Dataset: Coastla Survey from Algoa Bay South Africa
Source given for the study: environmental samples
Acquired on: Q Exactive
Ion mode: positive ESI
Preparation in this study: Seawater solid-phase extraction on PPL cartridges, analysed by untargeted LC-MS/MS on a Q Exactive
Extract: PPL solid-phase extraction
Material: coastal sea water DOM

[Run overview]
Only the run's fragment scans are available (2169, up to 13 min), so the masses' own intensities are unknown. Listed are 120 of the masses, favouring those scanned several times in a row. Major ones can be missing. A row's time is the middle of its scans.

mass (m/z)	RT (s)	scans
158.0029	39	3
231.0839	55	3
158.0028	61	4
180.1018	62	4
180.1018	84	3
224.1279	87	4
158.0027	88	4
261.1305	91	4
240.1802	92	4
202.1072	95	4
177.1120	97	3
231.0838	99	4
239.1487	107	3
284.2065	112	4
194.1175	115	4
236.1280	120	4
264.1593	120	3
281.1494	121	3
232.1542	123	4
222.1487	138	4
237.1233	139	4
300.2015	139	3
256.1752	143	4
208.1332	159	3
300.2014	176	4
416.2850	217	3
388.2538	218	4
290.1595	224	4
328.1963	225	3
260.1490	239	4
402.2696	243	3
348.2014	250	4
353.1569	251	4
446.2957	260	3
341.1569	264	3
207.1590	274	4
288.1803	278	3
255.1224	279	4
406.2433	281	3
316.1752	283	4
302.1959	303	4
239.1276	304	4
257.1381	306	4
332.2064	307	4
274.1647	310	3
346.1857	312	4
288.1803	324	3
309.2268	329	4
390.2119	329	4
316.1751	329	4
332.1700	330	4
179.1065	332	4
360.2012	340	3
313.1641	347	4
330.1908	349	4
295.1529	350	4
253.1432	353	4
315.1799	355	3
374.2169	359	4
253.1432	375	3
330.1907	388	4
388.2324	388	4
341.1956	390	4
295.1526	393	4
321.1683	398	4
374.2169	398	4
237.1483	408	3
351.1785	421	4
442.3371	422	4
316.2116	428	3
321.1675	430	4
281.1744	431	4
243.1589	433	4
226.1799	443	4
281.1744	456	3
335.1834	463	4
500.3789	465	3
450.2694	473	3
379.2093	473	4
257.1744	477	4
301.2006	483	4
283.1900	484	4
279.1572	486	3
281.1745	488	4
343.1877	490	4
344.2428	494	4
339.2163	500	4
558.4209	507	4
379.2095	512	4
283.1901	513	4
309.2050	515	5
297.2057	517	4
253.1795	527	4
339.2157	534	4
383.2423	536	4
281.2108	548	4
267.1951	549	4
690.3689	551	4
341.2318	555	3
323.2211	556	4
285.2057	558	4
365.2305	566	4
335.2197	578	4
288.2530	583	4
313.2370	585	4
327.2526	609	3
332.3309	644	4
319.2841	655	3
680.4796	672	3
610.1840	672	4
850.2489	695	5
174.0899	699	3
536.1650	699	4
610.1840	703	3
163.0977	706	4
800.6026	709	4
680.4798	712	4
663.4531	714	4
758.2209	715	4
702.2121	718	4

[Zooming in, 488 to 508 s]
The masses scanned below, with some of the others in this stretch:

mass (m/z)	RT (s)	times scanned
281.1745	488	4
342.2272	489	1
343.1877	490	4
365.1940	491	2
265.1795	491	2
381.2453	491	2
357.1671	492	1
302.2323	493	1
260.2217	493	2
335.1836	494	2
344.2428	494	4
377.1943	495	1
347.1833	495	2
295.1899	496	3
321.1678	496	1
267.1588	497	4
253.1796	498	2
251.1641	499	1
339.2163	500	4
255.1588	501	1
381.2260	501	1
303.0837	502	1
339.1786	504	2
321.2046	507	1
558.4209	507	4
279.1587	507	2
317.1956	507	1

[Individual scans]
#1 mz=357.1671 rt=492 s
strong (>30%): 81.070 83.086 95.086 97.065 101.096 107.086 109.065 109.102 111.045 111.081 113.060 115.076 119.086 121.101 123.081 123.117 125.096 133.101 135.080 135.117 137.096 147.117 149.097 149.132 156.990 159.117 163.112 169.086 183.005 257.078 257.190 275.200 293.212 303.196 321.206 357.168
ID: Composition C19H26NaO5+; not identified further. Another ion of the same compound would help confirm this. Estimated probability 0.97.
Fragment ions: 357.168: C19H26NaO5+ (precursor) | 257.078: C13H14NaO4+ (loss of C6H12O) | 169.086: C9H13O3+ (loss of C10H13NaO2) | 163.112: C11H15O+ (loss of C8H11NaO4) | 159.117: C12H15+ (loss of C7H11NaO5) | 149.132: C11H17+ | 149.097: C10H13O+ | 147.117: C11H15+ | 135.117: C10H15+ | 135.080: C9H11O+ | 133.101: C10H13+ | 125.096: C8H13O+ | 123.117: C9H15+ | 119.086: C9H11+ | 115.076: C6H11O2+ | 113.060: C6H9O2+ | 111.081: C7H11O+ | 111.045: C6H7O2+ | 109.102: C8H13+ | 109.065: C7H9O+ | 107.086: C8H11+ | 101.096: C6H13O+ | 97.065: C6H9O+ | 95.086: C7H11+ | 83.086: C6H11+ | 81.070: C6H9+

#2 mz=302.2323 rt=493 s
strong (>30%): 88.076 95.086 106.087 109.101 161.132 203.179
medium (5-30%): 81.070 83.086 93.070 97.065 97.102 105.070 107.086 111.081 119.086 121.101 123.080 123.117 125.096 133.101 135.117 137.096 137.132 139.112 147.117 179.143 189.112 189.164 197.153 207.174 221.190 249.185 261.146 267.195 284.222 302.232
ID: Composition C16H32NO4+; not identified further. Estimated probability 0.99.
Fragment ions: 302.232: C16H32NO4+ (precursor) | 284.222: C16H30NO3+ (loss of H2O) | 267.195: C16H27O3+ (loss of H2O + NH3) | 249.185: C16H25O2+ (loss of 2 H2O + NH3) | 221.190: C15H25O+ | 207.174: C14H23O+ | 203.179: C15H23+ | 197.153: C12H21O2+ (loss of C4H11NO2) | 189.164: C14H21+ | 189.112: C9H17O4+ (loss of C7H15N) | 161.132: C12H17+ | 147.117: C11H15+ | 139.112: C9H15O+ (loss of C7H17NO3) | 137.132: C10H17+ (loss of C6H15NO4) | 135.117: C10H15+ | 133.101: C10H13+ | 125.096: C8H13O+ (loss of C8H19NO3) | 123.117: C9H15+ (loss of C7H17NO4) | 119.086: C9H11+ | 111.081: C7H11O+ (loss of C9H21NO3) | 109.101: C8H13+ (loss of C8H19NO4) | 107.086: C8H11+ | 105.070: C8H9+ | 97.102: C7H13+ | 97.065: C6H9O+ | 95.086: C7H11+ | 93.070: C7H9+ | 83.086: C6H11+ | 81.070: C6H9+

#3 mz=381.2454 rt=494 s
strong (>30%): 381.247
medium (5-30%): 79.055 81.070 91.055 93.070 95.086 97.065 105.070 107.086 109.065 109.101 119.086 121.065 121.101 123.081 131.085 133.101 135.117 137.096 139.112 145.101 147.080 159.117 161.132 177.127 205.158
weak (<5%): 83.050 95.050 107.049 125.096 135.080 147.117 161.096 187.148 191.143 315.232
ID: Low-mass fragments fit 161.132 C12H17+, 159.117 C12H15+, 147.117 C11H15+, 147.080 C10H11O+, 145.101 C11H13+, 139.112 C9H15O+, 135.117 C10H15+, 135.080 C9H11O+, 133.101 C10H13+, 131.085 C10H11+, 125.096 C8H13O+, 121.065 C8H9O+, 119.086 C9H11+, 109.101 C8H13+, 109.065 C7H9O+, 107.086 C8H11+, 107.049 C7H7O+, 105.070 C8H9+, 97.065 C6H9O+, 95.086 C7H11+, 95.050 C6H7O+, 93.070 C7H9+, 91.055 C7H7+, 83.050 C5H7O+, 81.070 C6H9+, 79.055 C6H7+. Tentative formulas, best first: C22H37O3S+ 0.49. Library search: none.

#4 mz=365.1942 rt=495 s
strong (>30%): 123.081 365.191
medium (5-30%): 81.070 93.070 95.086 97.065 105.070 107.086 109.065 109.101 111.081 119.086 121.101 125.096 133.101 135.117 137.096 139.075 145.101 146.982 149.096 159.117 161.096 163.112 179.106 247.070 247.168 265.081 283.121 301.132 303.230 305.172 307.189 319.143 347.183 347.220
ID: Low-mass fragments fit 163.112 C11H15O+, 149.096 C10H13O+, 145.101 C11H13+, 135.117 C10H15+, 133.101 C10H13+, 125.096 C8H13O+, 119.086 C9H11+, 111.081 C7H11O+, 109.101 C8H13+, 109.065 C7H9O+, 107.086 C8H11+, 105.070 C8H9+, 97.065 C6H9O+, 95.086 C7H11+, 93.070 C7H9+, 81.070 C6H9+. No formula scored well. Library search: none.

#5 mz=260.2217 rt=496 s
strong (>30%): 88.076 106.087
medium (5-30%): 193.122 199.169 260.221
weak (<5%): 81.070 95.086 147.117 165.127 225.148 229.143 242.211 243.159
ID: Likely N,N-bis(2-hydroxyethyl)decanamide, CCCCCCCCCC(=O)N(CCO)CCO (C14H29NO3, [M+H]+). Estimated probability 0.77. Likely class: Fatty Acyls.
Candidates for C14H29NO3 [M+H]+, with the chance of each: N,N-bis(2-hydroxyethyl)decanamide, CCCCCCCCCC(=O)N(CCO)CCO (0.77) | something else (0.23)
Fragment ions: 260.221: C14H30NO3+ (precursor) | 242.211: C14H28NO2+ (loss of H2O) | 199.169: C12H23O2+ (loss of C2H7NO) | 106.087: C4H12NO2+ (loss of C10H18O) | 88.076: C4H10NO+ (loss of C10H20O2)

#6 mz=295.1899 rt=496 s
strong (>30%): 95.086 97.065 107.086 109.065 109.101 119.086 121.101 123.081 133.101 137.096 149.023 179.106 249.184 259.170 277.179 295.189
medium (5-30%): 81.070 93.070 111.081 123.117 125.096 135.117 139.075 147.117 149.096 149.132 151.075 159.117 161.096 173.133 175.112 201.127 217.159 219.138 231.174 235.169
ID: Mass differences fit H2O to 277.179, 2 H2O to 259.170, CH2O2 to 249.184, C6H10O4 to 149.132. Low-mass fragments fit 173.133 C13H17+, 161.096 C11H13O+, 159.117 C12H15+, 149.132 C11H17+, 149.096 C10H13O+, 147.117 C11H15+, 135.117 C10H15+, 133.101 C10H13+, 125.096 C8H13O+, 123.117 C9H15+, 119.086 C9H11+, 111.081 C7H11O+, 109.101 C8H13+, 109.065 C7H9O+, 107.086 C8H11+, 97.065 C6H9O+, 95.086 C7H11+, 93.070 C7H9+, 81.070 C6H9+. No formula scored well. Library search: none.

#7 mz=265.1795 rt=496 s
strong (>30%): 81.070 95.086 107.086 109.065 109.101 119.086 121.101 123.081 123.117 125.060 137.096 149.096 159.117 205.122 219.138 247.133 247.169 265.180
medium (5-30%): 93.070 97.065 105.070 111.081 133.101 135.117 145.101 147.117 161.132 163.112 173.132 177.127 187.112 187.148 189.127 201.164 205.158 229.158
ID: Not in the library, but it fragments like a known compound (CC1=C(CCC(C)CC(=O)O)C2(C)CCCC(C)(C)C2C(=O)C1) offset by -56.0626 = -C4H8. Ion C16H25O3+, neutral C16H24O3. The scaffold is a hypothesis.
Fragment ions: 265.180: C16H25O3+ (precursor) | 247.169: C16H23O2+ (loss of H2O) | 229.158: C16H21O+ (loss of 2 H2O) | 201.164: C15H21+ (loss of CH2O2 + H2O) | 187.148: C14H19+ (loss of C2H6O3) | 177.127: C12H17O+ (loss of C4H8O2) | 173.132: C13H17+ (loss of C3H8O3) | 163.112: C11H15O+ (loss of C5H10O2) | 161.132: C12H17+ (loss of C4H8O3) | 159.117: C12H15+ (loss of C4H10O3) | 149.096: C10H13O+ (loss of C6H12O2) | 147.117: C11H15+ (loss of C5H10O3) | 145.101: C11H13+ (loss of C5H12O3) | 135.117: C10H15+ (loss of C6H10O3) | 133.101: C10H13+ (loss of C6H12O3) | 123.117: C9H15+ (loss of C7H10O3) | 119.086: C9H11+ (loss of C7H14O3) | 109.101: C8H13+ (loss of C8H12O3) | 109.065: C7H9O+ (loss of C9H16O2) | 107.086: C8H11+ (loss of C8H14O3) | 105.070: C8H9+ (loss of C8H16O3) | 97.065: C6H9O+ (loss of C10H16O2) | 95.086: C7H11+ (loss of C9H14O3) | 93.070: C7H9+ (loss of C9H16O3) | 81.070: C6H9+ (loss of C10H16O3)

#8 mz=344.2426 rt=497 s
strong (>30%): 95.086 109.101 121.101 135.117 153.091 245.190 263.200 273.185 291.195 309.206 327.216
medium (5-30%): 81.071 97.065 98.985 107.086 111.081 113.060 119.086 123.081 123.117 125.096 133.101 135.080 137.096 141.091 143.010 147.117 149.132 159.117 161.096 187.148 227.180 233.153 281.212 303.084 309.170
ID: Likely formula C18H30O5 ([M+NH4]+, ion C18H34NO5+). Estimated probability 0.96.
Fragment ions: 309.206: C18H29O4+ (loss of H2O + NH3) | 291.195: C18H27O3+ (loss of 2 H2O + NH3) | 281.212: C17H29O3+ (loss of CH5NO2) | 273.185: C18H25O2+ | 263.200: C17H27O2+ | 245.190: C17H25O+ | 233.153: C15H21O2+ | 227.180: C17H23+ | 187.148: C14H19+ | 161.096: C11H13O+ | 159.117: C12H15+ | 153.091: C9H13O2+ (loss of C9H21NO3) | 149.132: C11H17+ (loss of C7H17NO5) | 147.117: C11H15+ | 141.091: C8H13O2+ | 135.117: C10H15+ | 135.080: C9H11O+ | 133.101: C10H13+ | 125.096: C8H13O+ | 123.117: C9H15+ | 119.086: C9H11+ | 113.060: C6H9O2+ | 111.081: C7H11O+ | 109.101: C8H13+ | 107.086: C8H11+ | 97.065: C6H9O+ | 95.086: C7H11+ | 81.071: C6H9+

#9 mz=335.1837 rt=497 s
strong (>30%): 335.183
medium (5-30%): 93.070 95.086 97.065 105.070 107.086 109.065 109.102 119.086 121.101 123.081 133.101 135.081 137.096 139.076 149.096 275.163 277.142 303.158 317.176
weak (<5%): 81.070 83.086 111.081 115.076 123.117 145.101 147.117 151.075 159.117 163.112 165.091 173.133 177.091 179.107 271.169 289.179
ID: Ion formula probably C17H28NaO5+. Estimated probability 0.72.
Fragment ions: 335.183: C17H28NaO5+ (precursor) | 277.142: C14H22NaO4+ (loss of C3H6O) | 275.163: C15H24NaO3+ (loss of C2H4O2) | 179.107: C11H15O2+ (loss of C6H13NaO3) | 177.091: C11H13O2+ | 173.133: C13H17+ | 165.091: C10H13O2+ (loss of C7H15NaO3) | 163.112: C11H15O+ (loss of C6H13NaO4) | 159.117: C12H15+ | 151.075: C9H11O2+ (loss of C8H17NaO3) | 149.096: C10H13O+ (loss of C7H15NaO4) | 147.117: C11H15+ (loss of C6H13NaO5) | 145.101: C11H13+ | 139.076: C8H11O2+ (loss of C9H17NaO3) | 135.081: C9H11O+ | 133.101: C10H13+ | 123.117: C9H15+ | 119.086: C9H11+ | 115.076: C6H11O2+ | 111.081: C7H11O+ | 109.102: C8H13+ | 109.065: C7H9O+ | 107.086: C8H11+ | 105.070: C8H9+ | 97.065: C6H9O+ | 95.086: C7H11+ | 93.070: C7H9+ | 83.086: C6H11+ | 81.070: C6H9+

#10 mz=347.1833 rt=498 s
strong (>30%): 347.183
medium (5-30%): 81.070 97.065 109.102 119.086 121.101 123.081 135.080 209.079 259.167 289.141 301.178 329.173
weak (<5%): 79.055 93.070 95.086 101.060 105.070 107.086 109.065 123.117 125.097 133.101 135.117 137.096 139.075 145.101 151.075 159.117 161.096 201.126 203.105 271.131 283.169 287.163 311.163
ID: Composition C18H28NaO5+; not identified further. Another ion of the same compound would help confirm this. Estimated probability 0.93.
Fragment ions: 347.183: C18H28NaO5+ (precursor) | 329.173: C18H26NaO4+ (loss of H2O) | 301.178: C17H26NaO3+ (loss of CH2O2) | 289.141: C15H22NaO4+ (loss of C3H6O) | 287.163: C16H24NaO3+ (loss of C2H4O2) | 271.131: C15H20NaO3+ (loss of C3H8O2) | 259.167: C15H24NaO2+ (loss of C3H4O3) | 209.079: C9H14NaO4+ (loss of C9H14O) | 203.105: C11H16NaO2+ (loss of C7H12O3) | 201.126: C12H18NaO+ (loss of C6H10O4) | 161.096: C11H13O+ (loss of C7H15NaO4) | 159.117: C12H15+ (loss of C6H13NaO5) | 151.075: C9H11O2+ (loss of C9H17NaO3) | 145.101: C11H13+ | 139.075: C8H11O2+ | 135.117: C10H15+ | 135.080: C9H11O+ | 133.101: C10H13+ | 125.097: C8H13O+ | 123.117: C9H15+ | 119.086: C9H11+ | 109.102: C8H13+ | 109.065: C7H9O+ | 107.086: C8H11+ | 105.070: C8H9+ | 101.060: C5H9O2+ | 97.065: C6H9O+ | 95.086: C7H11+ | 93.070: C7H9+ | 81.070: C6H9+ | 79.055: C6H7+

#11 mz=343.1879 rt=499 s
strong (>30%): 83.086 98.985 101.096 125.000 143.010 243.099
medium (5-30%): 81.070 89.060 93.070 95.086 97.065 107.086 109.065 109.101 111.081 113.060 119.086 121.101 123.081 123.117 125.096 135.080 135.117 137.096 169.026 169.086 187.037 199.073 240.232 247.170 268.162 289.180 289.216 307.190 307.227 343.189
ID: [M+H]+ of C14H31O7P; best candidate, uncertain: bis(2-butoxyethyl) 2-hydroxyethyl phosphate, CCCCOCCOP(=O)(OCCO)OCCOCCCC. Estimated probability 0.58.
Candidates for C14H31O7P [M+H]+, with the chance of each: bis(2-butoxyethyl) 2-hydroxyethyl phosphate, CCCCOCCOP(=O)(OCCO)OCCOCCCC (0.58) | CCCCOCCOCCOP(=O)(O)OCCOCCCC (in silico) (0.05) | something else (0.37)
Fragment ions: 343.189: C14H32O7P+ (precursor) | 243.099: C8H20O6P+ (loss of C6H12O) | 199.073: C6H16O5P+ (loss of C8H16O2) | 187.037: C4H12O6P+ (loss of C10H20O) | 169.086: C9H13O3+ | 169.026: C4H10O5P+ (loss of C10H22O2) | 143.010: C2H8O5P+ | 135.117: C10H15+ | 135.080: C9H11O+ | 125.096: C8H13O+ | 125.000: C2H6O4P+ | 123.117: C9H15+ | 119.086: C9H11+ | 113.060: C6H9O2+ | 111.081: C7H11O+ | 109.101: C8H13+ | 109.065: C7H9O+ | 107.086: C8H11+ | 101.096: C6H13O+ | 98.985: H4O4P+ | 97.065: C6H9O+ | 95.086: C7H11+ | 93.070: C7H9+ | 89.060: C4H9O2+ | 83.086: C6H11+ | 81.070: C6H9+

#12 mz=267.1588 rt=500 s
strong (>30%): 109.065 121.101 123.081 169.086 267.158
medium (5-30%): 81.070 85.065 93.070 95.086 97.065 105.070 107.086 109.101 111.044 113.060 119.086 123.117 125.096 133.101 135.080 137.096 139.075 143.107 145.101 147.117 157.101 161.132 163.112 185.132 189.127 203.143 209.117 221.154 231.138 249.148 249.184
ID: Composition C15H23O4+; not identified further. Estimated probability 1.00.
Fragment ions: 267.158: C15H23O4+ (precursor) | 249.148: C15H21O3+ (loss of H2O) | 231.138: C15H19O2+ (loss of 2 H2O) | 221.154: C14H21O2+ (loss of CH2O2) | 209.117: C12H17O3+ (loss of C3H6O) | 203.143: C14H19O+ (loss of CH2O2 + H2O) | 189.127: C13H17O+ (loss of C2H6O3) | 185.132: C14H17+ | 169.086: C9H13O3+ (loss of C6H10O) | 163.112: C11H15O+ (loss of C4H8O3) | 161.132: C12H17+ (loss of C3H6O4) | 157.101: C12H13+ | 147.117: C11H15+ (loss of C4H8O4) | 145.101: C11H13+ (loss of C4H10O4) | 143.107: C8H15O2+ (loss of C7H8O2) | 139.075: C8H11O2+ (loss of C7H12O2) | 135.080: C9H11O+ (loss of C6H12O3) | 133.101: C10H13+ (loss of C5H10O4) | 125.096: C8H13O+ (loss of C7H10O3) | 123.117: C9H15+ (loss of C6H8O4) | 119.086: C9H11+ (loss of C6H12O4) | 113.060: C6H9O2+ (loss of C9H14O2) | 111.044: C6H7O2+ (loss of C9H16O2) | 109.101: C8H13+ (loss of C7H10O4) | 109.065: C7H9O+ (loss of C8H14O3) | 107.086: C8H11+ (loss of C7H12O4) | 105.070: C8H9+ (loss of C7H14O4) | 97.065: C6H9O+ (loss of C9H14O3) | 95.086: C7H11+ (loss of C8H12O4) | 93.070: C7H9+ (loss of C8H14O4) | 85.065: C5H9O+ (loss of C10H14O3) | 81.070: C6H9+ (loss of C9H14O4)

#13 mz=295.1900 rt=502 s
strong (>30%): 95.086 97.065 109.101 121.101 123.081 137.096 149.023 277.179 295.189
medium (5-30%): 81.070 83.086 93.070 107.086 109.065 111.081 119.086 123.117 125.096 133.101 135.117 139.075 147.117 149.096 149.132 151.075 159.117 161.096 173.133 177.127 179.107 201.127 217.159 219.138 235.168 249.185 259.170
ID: Composition C17H27O4+; not identified further. Estimated probability 0.99.
Fragment ions: 295.189: C17H27O4+ (precursor) | 277.179: C17H25O3+ (loss of H2O) | 259.170: C17H23O2+ (loss of 2 H2O) | 249.185: C16H25O2+ (loss of CH2O2) | 219.138: C14H19O2+ (loss of C3H8O2) | 217.159: C15H21O+ (loss of C2H6O3) | 201.127: C14H17O+ | 179.107: C11H15O2+ (loss of C6H12O2) | 177.127: C12H17O+ (loss of C5H10O3) | 173.133: C13H17+ (loss of C4H10O4) | 161.096: C11H13O+ (loss of C6H14O3) | 159.117: C12H15+ (loss of C5H12O4) | 151.075: C9H11O2+ (loss of C8H16O2) | 149.132: C11H17+ (loss of C6H10O4) | 149.096: C10H13O+ (loss of C7H14O3) | 149.023: C8H5O3+ | 147.117: C11H15+ (loss of C6H12O4) | 139.075: C8H11O2+ (loss of C9H16O2) | 135.117: C10H15+ (loss of C7H12O4) | 133.101: C10H13+ (loss of C7H14O4) | 125.096: C8H13O+ (loss of C9H14O3) | 123.117: C9H15+ (loss of C8H12O4) | 119.086: C9H11+ (loss of C8H16O4) | 111.081: C7H11O+ (loss of C10H16O3) | 109.101: C8H13+ (loss of C9H14O4) | 109.065: C7H9O+ (loss of C10H18O3) | 107.086: C8H11+ (loss of C9H16O4) | 97.065: C6H9O+ (loss of C11H18O3) | 95.086: C7H11+ | 93.070: C7H9+ | 83.086: C6H11+ | 81.070: C6H9+

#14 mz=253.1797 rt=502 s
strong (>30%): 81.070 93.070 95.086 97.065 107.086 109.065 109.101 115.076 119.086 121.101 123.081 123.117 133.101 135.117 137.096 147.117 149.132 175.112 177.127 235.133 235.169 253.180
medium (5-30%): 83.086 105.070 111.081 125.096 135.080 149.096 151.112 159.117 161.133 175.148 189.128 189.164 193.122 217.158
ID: Likely formula C15H24O3 ([M+H]+, ion C15H25O3+). Estimated probability 0.94.
Fragment ions: 253.180: C15H25O3+ (precursor) | 235.169: C15H23O2+ (loss of H2O) | 217.158: C15H21O+ (loss of 2 H2O) | 193.122: C12H17O2+ (loss of C3H8O) | 189.164: C14H21+ (loss of CH2O2 + H2O) | 189.128: C13H17O+ | 177.127: C12H17O+ (loss of C3H8O2) | 175.148: C13H19+ (loss of C2H6O3) | 175.112: C12H15O+ | 161.133: C12H17+ (loss of C3H8O3) | 159.117: C12H15+ | 151.112: C10H15O+ (loss of C5H10O2) | 149.132: C11H17+ (loss of C4H8O3) | 149.096: C10H13O+ (loss of C5H12O2) | 147.117: C11H15+ (loss of C4H10O3) | 135.117: C10H15+ (loss of C5H10O3) | 135.080: C9H11O+ (loss of C6H14O2) | 133.101: C10H13+ (loss of C5H12O3) | 125.096: C8H13O+ (loss of C7H12O2) | 123.117: C9H15+ (loss of C6H10O3) | 119.086: C9H11+ (loss of C6H14O3) | 115.076: C6H11O2+ (loss of C9H14O) | 111.081: C7H11O+ (loss of C8H14O2) | 109.101: C8H13+ (loss of C7H12O3) | 109.065: C7H9O+ (loss of C8H16O2) | 107.086: C8H11+ (loss of C7H14O3) | 105.070: C8H9+ (loss of C7H16O3) | 97.065: C6H9O+ (loss of C9H16O2) | 95.086: C7H11+ (loss of C8H14O3) | 93.070: C7H9+ (loss of C8H16O3) | 83.086: C6H11+ (loss of C9H14O3) | 81.070: C6H9+ (loss of C9H16O3)

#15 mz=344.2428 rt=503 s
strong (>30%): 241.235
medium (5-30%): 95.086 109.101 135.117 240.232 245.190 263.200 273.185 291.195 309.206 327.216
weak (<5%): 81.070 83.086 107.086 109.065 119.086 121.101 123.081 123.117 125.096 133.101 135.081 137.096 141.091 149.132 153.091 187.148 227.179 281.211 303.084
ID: Composition C18H34NO5+; not identified further.

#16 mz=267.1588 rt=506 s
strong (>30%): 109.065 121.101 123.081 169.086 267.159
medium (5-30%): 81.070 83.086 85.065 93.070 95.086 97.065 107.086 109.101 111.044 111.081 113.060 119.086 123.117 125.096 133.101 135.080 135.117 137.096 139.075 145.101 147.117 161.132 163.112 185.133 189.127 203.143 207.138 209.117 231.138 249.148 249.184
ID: Composition C15H23O4+; not identified further. Estimated probability 1.00.
Fragment ions: 267.159: C15H23O4+ (precursor) | 249.148: C15H21O3+ (loss of H2O) | 231.138: C15H19O2+ (loss of 2 H2O) | 209.117: C12H17O3+ (loss of C3H6O) | 207.138: C13H19O2+ (loss of C2H4O2) | 203.143: C14H19O+ (loss of CH2O2 + H2O) | 189.127: C13H17O+ (loss of C2H6O3) | 185.133: C14H17+ | 169.086: C9H13O3+ (loss of C6H10O) | 163.112: C11H15O+ (loss of C4H8O3) | 161.132: C12H17+ (loss of C3H6O4) | 147.117: C11H15+ (loss of C4H8O4) | 145.101: C11H13+ (loss of C4H10O4) | 139.075: C8H11O2+ (loss of C7H12O2) | 135.117: C10H15+ (loss of C5H8O4) | 135.080: C9H11O+ (loss of C6H12O3) | 133.101: C10H13+ (loss of C5H10O4) | 125.096: C8H13O+ (loss of C7H10O3) | 123.117: C9H15+ (loss of C6H8O4) | 119.086: C9H11+ (loss of C6H12O4) | 113.060: C6H9O2+ (loss of C9H14O2) | 111.081: C7H11O+ (loss of C8H12O3) | 111.044: C6H7O2+ (loss of C9H16O2) | 109.101: C8H13+ (loss of C7H10O4) | 109.065: C7H9O+ (loss of C8H14O3) | 107.086: C8H11+ (loss of C7H12O4) | 97.065: C6H9O+ (loss of C9H14O3) | 95.086: C7H11+ (loss of C8H12O4) | 93.070: C7H9+ (loss of C8H14O4) | 85.065: C5H9O+ (loss of C10H14O3) | 83.086: C6H11+ (loss of C9H12O4) | 81.070: C6H9+ (loss of C9H14O4)

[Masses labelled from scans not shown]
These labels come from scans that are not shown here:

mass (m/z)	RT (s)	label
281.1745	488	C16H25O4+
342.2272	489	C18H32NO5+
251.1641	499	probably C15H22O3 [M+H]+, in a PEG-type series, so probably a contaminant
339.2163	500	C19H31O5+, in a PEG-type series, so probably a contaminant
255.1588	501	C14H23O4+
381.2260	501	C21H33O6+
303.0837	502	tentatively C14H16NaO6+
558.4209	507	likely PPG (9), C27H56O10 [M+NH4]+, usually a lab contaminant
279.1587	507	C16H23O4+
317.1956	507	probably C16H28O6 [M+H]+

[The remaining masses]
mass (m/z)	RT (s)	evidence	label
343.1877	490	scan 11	tentatively bis(2-butoxyethyl) 2-hydroxyethyl phosphate, C14H31O7P [M+H]+, usually a lab contaminant
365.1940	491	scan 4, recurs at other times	unassigned (perhaps background, or a peak's tail)
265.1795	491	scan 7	C16H25O3+
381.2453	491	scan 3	unassigned
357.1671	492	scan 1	probably C19H26NaO5+
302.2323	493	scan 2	C16H32NO4+
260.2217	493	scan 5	likely N,N-bis(2-hydroxyethyl)decanamide, C14H29NO3 [M+H]+, usually a lab contaminant
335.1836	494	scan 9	tentatively C17H28NaO5+
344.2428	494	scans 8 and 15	probably C18H30O5 [M+NH4]+
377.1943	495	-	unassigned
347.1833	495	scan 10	probably C18H28NaO5+
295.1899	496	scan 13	C17H27O4+, in a PEG-type series, so probably a contaminant
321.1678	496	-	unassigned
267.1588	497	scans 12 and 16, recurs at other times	C15H23O4+ (perhaps background, or a peak's tail)
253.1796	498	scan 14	probably C15H24O3 [M+H]+
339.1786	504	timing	probably [M+Na]+ of the molecule that gives 317.1956 (C16H28O6)
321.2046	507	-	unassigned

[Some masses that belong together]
- At 507 s, 2 masses probably come from one molecule, C16H28O6: 317.1956 [M+H]+ and 339.1786 [M+Na]+.